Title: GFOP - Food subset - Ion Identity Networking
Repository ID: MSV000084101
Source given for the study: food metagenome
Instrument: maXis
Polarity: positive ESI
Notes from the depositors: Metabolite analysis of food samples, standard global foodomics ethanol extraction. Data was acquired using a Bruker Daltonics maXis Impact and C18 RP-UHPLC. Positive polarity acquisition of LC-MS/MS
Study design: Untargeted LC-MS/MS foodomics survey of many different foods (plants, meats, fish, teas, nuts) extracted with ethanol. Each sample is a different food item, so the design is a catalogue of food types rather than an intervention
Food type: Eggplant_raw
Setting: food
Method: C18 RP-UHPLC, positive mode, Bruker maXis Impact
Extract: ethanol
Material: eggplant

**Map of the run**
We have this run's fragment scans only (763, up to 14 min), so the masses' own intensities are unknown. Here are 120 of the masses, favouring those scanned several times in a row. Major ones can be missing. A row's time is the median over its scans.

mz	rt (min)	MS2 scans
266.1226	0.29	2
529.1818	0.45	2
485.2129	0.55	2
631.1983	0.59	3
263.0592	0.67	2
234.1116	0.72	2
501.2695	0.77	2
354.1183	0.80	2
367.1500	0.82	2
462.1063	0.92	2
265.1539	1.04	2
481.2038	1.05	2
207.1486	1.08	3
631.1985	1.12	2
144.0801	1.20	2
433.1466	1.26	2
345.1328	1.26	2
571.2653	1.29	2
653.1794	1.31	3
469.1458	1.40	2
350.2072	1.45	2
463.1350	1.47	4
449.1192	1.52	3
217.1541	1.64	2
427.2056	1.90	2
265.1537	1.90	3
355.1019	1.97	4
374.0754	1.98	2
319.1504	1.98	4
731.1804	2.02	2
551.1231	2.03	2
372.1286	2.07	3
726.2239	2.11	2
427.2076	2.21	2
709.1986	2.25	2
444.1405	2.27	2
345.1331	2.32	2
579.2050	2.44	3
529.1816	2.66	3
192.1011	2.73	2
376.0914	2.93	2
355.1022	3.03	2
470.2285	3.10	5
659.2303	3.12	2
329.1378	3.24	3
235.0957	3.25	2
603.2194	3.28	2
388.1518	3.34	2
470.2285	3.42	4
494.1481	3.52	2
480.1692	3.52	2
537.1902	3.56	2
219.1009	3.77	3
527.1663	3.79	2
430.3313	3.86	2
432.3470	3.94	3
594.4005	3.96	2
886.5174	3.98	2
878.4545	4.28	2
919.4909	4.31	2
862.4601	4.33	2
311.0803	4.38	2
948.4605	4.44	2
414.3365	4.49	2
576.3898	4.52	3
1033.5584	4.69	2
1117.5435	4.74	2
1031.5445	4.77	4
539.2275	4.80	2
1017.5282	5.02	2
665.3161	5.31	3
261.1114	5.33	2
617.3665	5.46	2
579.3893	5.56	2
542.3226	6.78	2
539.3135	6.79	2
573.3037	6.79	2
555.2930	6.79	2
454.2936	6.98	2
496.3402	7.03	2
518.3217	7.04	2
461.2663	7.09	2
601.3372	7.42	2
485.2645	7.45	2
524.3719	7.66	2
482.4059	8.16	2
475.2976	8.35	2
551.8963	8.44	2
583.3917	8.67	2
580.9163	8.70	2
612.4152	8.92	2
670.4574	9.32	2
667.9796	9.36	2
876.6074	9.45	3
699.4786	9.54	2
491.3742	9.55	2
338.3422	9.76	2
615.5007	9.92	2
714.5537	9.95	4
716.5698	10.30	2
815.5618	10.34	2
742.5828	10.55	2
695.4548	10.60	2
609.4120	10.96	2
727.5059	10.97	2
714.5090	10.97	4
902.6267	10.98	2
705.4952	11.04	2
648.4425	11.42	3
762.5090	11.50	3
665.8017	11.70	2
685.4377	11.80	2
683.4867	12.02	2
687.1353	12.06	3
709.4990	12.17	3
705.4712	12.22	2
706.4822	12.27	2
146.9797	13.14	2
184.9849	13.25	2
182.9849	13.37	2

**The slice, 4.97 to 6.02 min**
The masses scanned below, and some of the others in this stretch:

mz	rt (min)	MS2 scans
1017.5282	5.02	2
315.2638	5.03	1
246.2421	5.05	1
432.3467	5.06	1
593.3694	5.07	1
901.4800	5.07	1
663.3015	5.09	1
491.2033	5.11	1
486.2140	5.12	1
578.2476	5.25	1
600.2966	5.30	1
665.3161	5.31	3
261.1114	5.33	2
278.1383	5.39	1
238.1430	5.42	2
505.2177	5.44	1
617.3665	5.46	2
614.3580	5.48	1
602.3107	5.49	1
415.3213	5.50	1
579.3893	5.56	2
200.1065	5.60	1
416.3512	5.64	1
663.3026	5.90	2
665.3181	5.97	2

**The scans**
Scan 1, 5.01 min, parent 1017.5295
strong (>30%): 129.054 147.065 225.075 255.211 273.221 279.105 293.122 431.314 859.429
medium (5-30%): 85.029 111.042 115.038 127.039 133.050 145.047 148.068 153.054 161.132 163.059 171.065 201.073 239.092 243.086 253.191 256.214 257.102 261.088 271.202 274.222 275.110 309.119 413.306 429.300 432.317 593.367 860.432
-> Composition C50H81O21+; not identified further.
Fragment ions: m/z 85.029 C4H5O2+; m/z 115.038 C5H7O3+; m/z 127.039 C6H7O3+; m/z 129.054 C6H9O3+; m/z 133.050 C5H9O4+; m/z 147.065 C6H11O4+; m/z 153.054 C8H9O3+; m/z 161.132 C12H17+; m/z 163.059 C6H11O5+; m/z 171.065 C8H11O4+; m/z 201.073 C9H13O5+; m/z 225.075 C11H13O5+; m/z 239.092 C12H15O5+; m/z 243.086 C11H15O6+; m/z 255.211 C19H27+; m/z 257.102 C12H17O6+; m/z 261.088 C18H13O2+; m/z 273.221 C19H29O+; m/z 275.110 C12H19O7+; m/z 279.105 C11H19O8+; m/z 293.122 C12H21O8+; m/z 309.119 C12H21O9+; m/z 413.306 C27H41O3+; m/z 429.300 C27H41O4+; m/z 431.314 C27H43O4+; m/z 593.367 C33H53O9+; m/z 859.429 C42H67O18+

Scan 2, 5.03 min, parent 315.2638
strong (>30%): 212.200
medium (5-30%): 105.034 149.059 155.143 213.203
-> [M+H]+ of C17H34N2O3; best candidate, uncertain: 2-[3-(decanoylamino)propyl-dimethylazaniumyl]acetate, CCCCCCCCCC(=O)NCCC[N+](C)(C)CC(=O)[O-].
Fragment ions: m/z 105.034 C7H5O+; m/z 149.059 C9H9O2+; m/z 155.143 C10H19O+; m/z 212.200 C13H26NO+
Candidates for C17H34N2O3 [M+H]+, with the chance of each: 2-[3-(decanoylamino)propyl-dimethylazaniumyl]acetate, CCCCCCCCCC(=O)NCCC[N+](C)(C)CC(=O)[O-]: 0.53; not listed: 0.47

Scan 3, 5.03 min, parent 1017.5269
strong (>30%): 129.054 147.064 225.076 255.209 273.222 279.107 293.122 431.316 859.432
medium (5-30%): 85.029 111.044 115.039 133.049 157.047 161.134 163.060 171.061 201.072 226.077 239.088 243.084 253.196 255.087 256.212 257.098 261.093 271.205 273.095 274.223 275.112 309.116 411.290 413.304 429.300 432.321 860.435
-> Composition C50H81O21+; not identified further.
Fragment ions: m/z 85.029 C4H5O2+; m/z 111.044 C6H7O2+; m/z 115.039 C5H7O3+; m/z 129.054 C6H9O3+; m/z 133.049 C5H9O4+; m/z 147.064 C6H11O4+; m/z 161.134 C12H17+; m/z 163.060 C6H11O5+; m/z 225.076 C11H13O5+; m/z 239.088 C12H15O5+; m/z 243.084 C11H15O6+; m/z 253.196 C19H25+; m/z 255.087 C12H15O6+; m/z 255.209 C19H27+; m/z 257.098 C19H13O+; m/z 261.093 C18H13O2+; m/z 271.205 C19H27O+; m/z 273.095 C12H17O7+; m/z 273.222 C19H29O+; m/z 275.112 C12H19O7+; m/z 279.107 C11H19O8+; m/z 293.122 C12H21O8+; m/z 309.116 C12H21O9+; m/z 413.304 C27H41O3+; m/z 429.300 C27H41O4+; m/z 431.316 C27H43O4+; m/z 859.432 C42H67O18+

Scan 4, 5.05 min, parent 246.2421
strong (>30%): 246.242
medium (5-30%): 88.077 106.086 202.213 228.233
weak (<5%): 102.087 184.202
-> Composition C14H32NO2+; not identified further.
Fragment ions: m/z 228.233 C14H30NO+; m/z 246.242 C14H32NO2+ (precursor)

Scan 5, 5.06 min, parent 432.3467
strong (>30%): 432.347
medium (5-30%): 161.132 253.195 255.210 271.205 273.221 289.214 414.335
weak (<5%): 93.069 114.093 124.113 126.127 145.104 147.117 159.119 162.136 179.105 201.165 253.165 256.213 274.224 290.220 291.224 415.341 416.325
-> Likely formula C27H45NO3 ([M+H]+, ion C27H46NO3+).
Fragment ions: m/z 93.069 C7H9+; m/z 114.093 C6H12NO+; m/z 124.113 C8H14N+; m/z 126.127 C8H16N+; m/z 147.117 C11H15+; m/z 161.132 C12H17+; m/z 179.105 C11H15O2+; m/z 201.165 C15H21+; m/z 255.210 C19H27+; m/z 271.205 C19H27O+; m/z 273.221 C19H29O+; m/z 289.214 C19H29O2+; m/z 414.335 C27H44NO2+; m/z 432.347 C27H46NO3+ (precursor)
Candidates for C27H45NO3 [M+H]+, with the chance of each: CC1CCC2(NC1)OC1CC3C4CCC5CC(O)CCC5(C)C4(O)CCC3(C)C1C2C: 0.20; CC1CCC2(NC1)OC1CC3C4C(O)CC5CC(O)CCC5(C)C4CCC3(C)C1C2C: 0.10; 15beta-Hydroxy-sola-dulcidin, CC1CCC2(NC1)OC1C(O)C3C4CCC5CC(O)CCC5(C)C4CCC3(C)C1C2C: 0.09; CC1CNC2(CC1O)OC1CC3C4CCC5CC(O)CCC5(C)C4CCC3(C)C1C2C: 0.06; CC1CCC2(NC1)OC1CC3C4CCC5CC(O)CC(O)C5(C)C4CCC3(C)C1C2C (in silico): 0.03; not listed: 0.52

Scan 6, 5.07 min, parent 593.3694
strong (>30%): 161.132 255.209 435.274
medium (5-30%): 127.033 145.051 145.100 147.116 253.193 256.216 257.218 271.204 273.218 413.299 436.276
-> Tentative composition C33H53O9+.
Fragment ions: m/z 145.051 C6H9O4+; m/z 145.100 C11H13+; m/z 147.116 C11H15+; m/z 161.132 C12H17+; m/z 253.193 C19H25+; m/z 255.209 C19H27+; m/z 271.204 C19H27O+; m/z 273.218 C19H29O+; m/z 435.274 C25H39O6+

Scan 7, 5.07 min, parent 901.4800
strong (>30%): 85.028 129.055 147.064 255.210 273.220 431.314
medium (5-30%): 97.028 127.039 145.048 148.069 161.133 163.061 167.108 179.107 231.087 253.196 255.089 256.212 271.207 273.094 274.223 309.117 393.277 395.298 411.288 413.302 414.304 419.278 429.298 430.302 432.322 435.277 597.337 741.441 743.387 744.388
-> Likely formula C45H72O18 ([M+H]+, ion C45H73O18+).
Fragment ions: m/z 85.028 C4H5O2+; m/z 97.028 C5H5O2+; m/z 127.039 C6H7O3+; m/z 129.055 C6H9O3+; m/z 145.048 C6H9O4+; m/z 147.064 C6H11O4+; m/z 161.133 C12H17+; m/z 163.061 C6H11O5+; m/z 167.108 C10H15O2+; m/z 179.107 C11H15O2+; m/z 231.087 C10H15O6+; m/z 253.196 C19H25+; m/z 255.089 C12H15O6+; m/z 255.210 C19H27+; m/z 271.207 C19H27O+; m/z 273.094 C12H17O7+; m/z 273.220 C19H29O+; m/z 309.117 C12H21O9+; m/z 393.277 C27H37O2+; m/z 411.288 C27H39O3+; m/z 413.302 C27H41O3+; m/z 419.278 C25H39O5+; m/z 429.298 C27H41O4+; m/z 431.314 C27H43O4+; m/z 435.277 C25H39O6+; m/z 741.441 C39H65O13+; m/z 743.387 C37H59O15+
Candidates for C45H72O18 [M+H]+, with the chance of each: CC(CCC(=O)C(C)C1C(=O)CC2C3CC=C4CC(OC5OC(CO)C(O)C(O)C5OC5OC(C)C(O)C(O)C5O)CCC4(C)C3CCC21C)COC1OC(CO)C(O)C(O)C1O: 0.15; CC1CCC2(OC1O)OC1CC3C4CC=C5CC(OC6OC(CO)C(OC7OC(CO)C(O)C(O)C7O)C(O)C6OC6OC(C)C(O)C(O)C6O)CCC5(C)C4CCC3(C)C1C2C: 0.07; Fistuloside B, CC1CCC2(OC1)OC1CC3C4CC=C5CC(OC6OC(CO)C(O)C(OC7OC(CO)C(O)C(O)C7O)C6OC6OC(C)C(O)C(O)C6O)C(O)CC5(C)C4CCC3(C)C1C2C: 0.06; not listed: 0.72

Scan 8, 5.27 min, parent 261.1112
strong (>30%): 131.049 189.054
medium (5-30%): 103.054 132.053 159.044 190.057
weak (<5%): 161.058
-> Likely formula C15H16O4 ([M+H]+, ion C15H17O4+).
Fragment ions: m/z 103.054 C8H7+; m/z 131.049 C9H7O+; m/z 159.044 C10H7O2+; m/z 161.058 C10H9O2+; m/z 189.054 C11H9O3+
Candidates, with the chance of each: Meranzin, COc1ccc2ccc(=O)oc2c1CC(O)C(C)(C)O as [M+H-H2O]+: 0.13; Isomeranzin, COc1ccc2ccc(=O)oc2c1CC(=O)C(C)C as [M+H]+: 0.09; Meranzin, COc1ccc2ccc(=O)oc2c1CC1OC1(C)C as [M+H]+: 0.08; not listed: 0.70

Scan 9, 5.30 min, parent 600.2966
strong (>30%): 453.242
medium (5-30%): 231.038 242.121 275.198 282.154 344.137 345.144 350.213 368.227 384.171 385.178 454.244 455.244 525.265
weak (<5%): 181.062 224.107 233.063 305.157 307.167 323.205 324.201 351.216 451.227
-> Ranked ion formulas (unconfirmed): C36H42NO7+, score 0.15.

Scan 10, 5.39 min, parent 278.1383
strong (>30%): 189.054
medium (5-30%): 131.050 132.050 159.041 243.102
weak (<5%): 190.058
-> Comes out with scan 8, and together they fit one molecule, C15H16O4, as [M+H]+ there and [M+NH4]+ here. That would make the ion C15H20NO4+.
Fragment ions: m/z 131.050 C9H7O+; m/z 189.054 C11H9O3+; m/z 243.102 C15H15O3+
Candidates for C15H16O4 [M+NH4]+, with the chance of each: Isomeranzin, COc1ccc2ccc(=O)oc2c1CC(=O)C(C)C: 0.29; Meranzin, COc1ccc2ccc(=O)oc2c1CC1OC1(C)C: 0.07; not listed: 0.64

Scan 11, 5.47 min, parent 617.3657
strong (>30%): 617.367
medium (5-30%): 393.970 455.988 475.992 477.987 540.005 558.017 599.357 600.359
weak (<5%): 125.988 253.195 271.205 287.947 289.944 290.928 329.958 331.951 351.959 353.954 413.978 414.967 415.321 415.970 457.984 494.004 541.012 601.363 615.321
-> Composition C33H54NaO9+; not identified further.

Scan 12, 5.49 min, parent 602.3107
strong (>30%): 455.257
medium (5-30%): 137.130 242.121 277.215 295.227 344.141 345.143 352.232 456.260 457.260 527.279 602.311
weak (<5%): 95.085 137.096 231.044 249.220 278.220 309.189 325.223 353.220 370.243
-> Tentative composition C28H48N3O9S+. This spectrum alone may not be enough to confirm it.
Fragment ions: m/z 277.215 C18H29O2+; m/z 295.227 C18H31O3+; m/z 527.279 C26H43N2O7S+; m/z 602.311 C28H48N3O9S+ (precursor)

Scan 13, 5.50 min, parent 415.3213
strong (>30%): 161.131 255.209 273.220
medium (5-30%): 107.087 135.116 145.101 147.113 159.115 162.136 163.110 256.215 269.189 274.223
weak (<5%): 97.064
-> Likely formula C27H42O3 ([M+H]+, ion C27H43O3+).
Fragment ions: m/z 97.064 C6H9O+; m/z 107.087 C8H11+; m/z 135.116 C10H15+; m/z 145.101 C11H13+; m/z 159.115 C12H15+; m/z 161.131 C12H17+; m/z 163.110 C11H15O+; m/z 255.209 C19H27+; m/z 269.189 C19H25O+; m/z 273.220 C19H29O+
Candidates for C27H42O3 [M+H]+, with the chance of each: CC1COC23OC4CC5C6CCC7CC(O)CCC7(C)C6CCC5(C)C4C2(C)C3C1: 0.08; CC1C=CC2(OC1)OC1CC3C4CCC5CC(O)CCC5(C)C4CCC3(C)C1C2C (in silico): 0.07; not listed: 0.85

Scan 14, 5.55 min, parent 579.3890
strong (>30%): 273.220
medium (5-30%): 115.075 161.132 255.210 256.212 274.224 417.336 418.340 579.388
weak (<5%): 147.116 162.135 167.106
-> [M+H]+ of C33H54O8; probably Timosaponin a1, CC1CCC2(OC1)OC1CC3C4CCC5CC(OC6OC(CO)C(O)C(O)C6O)CCC5(C)C4CCC3(C)C1C2C or a near isomer.
Fragment ions: m/z 115.075 C6H11O2+; m/z 161.132 C12H17+; m/z 255.210 C19H27+; m/z 273.220 C19H29O+; m/z 417.336 C27H45O3+; m/z 579.388 C33H55O8+ (precursor)
Candidates, with the chance of each: Timosaponin a1, CC1CCC2(OC1)OC1CC3C4CCC5CC(OC6OC(CO)C(O)C(O)C6O)CCC5(C)C4CCC3(C)C1C2C as [M+H]+: 0.20; Asparagoside B, CC(CCC1(O)OC2CC3C4CCC5CC(O)CCC5(C)C4CCC3(C)C2C1C)COC1OC(CO)C(O)C(O)C1O as [M+H-H2O]+: 0.07; not listed: 0.73

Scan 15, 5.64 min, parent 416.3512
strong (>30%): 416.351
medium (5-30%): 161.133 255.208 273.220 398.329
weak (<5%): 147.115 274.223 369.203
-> Ranked ion formulas (unconfirmed): C27H46NO2+, score 0.73. If right, neutral C27H45NO2, [M+H]+. If C27H46NO2+: assigned ions: 273.220 C19H29O+, 255.208 C19H27+, 161.133 C12H17+, 147.115 C11H15+.

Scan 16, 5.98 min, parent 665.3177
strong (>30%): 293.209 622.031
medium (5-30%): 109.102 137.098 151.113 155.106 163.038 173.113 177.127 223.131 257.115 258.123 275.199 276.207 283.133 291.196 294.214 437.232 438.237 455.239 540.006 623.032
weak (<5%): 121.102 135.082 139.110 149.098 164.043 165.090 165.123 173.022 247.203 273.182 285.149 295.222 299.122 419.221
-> Fragments with one fitting formula: 151.113 C10H15O+, 109.102 C8H13+.

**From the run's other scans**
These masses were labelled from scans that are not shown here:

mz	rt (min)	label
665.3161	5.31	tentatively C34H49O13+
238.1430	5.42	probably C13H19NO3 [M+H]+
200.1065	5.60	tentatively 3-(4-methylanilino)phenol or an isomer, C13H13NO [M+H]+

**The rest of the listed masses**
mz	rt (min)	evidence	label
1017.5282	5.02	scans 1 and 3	C50H81O21+
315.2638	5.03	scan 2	tentatively 2-[3-(decanoylamino)propyl-dimethylazaniumyl]acetate, C17H34N2O3 [M+H]+, usually a lab contaminant
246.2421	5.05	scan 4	C14H32NO2+
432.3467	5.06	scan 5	probably C27H45NO3 [M+H]+
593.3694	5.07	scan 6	tentatively C33H53O9+
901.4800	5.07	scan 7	probably C45H72O18 [M+H]+
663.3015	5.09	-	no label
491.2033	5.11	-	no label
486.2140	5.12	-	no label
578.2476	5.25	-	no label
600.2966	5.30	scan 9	no label
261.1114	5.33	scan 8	probably C15H16O4 [M+H]+
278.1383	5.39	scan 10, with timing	probably [M+NH4]+ of the molecule that gives 261.1114 (C15H16O4)
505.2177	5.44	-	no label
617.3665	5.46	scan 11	probably C33H54NaO9+
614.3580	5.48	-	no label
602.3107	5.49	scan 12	tentatively C28H48N3O9S+
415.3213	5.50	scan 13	probably C27H42O3 [M+H]+
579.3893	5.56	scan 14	likely Timosaponin a1 or an isomer, C33H54O8 [M+H]+
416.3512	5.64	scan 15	no label
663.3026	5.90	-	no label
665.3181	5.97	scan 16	no label

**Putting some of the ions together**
- At 5.33 min, 2 masses probably come from one molecule, C15H16O4: 261.1114 [M+H]+ and 278.1383 [M+NH4]+.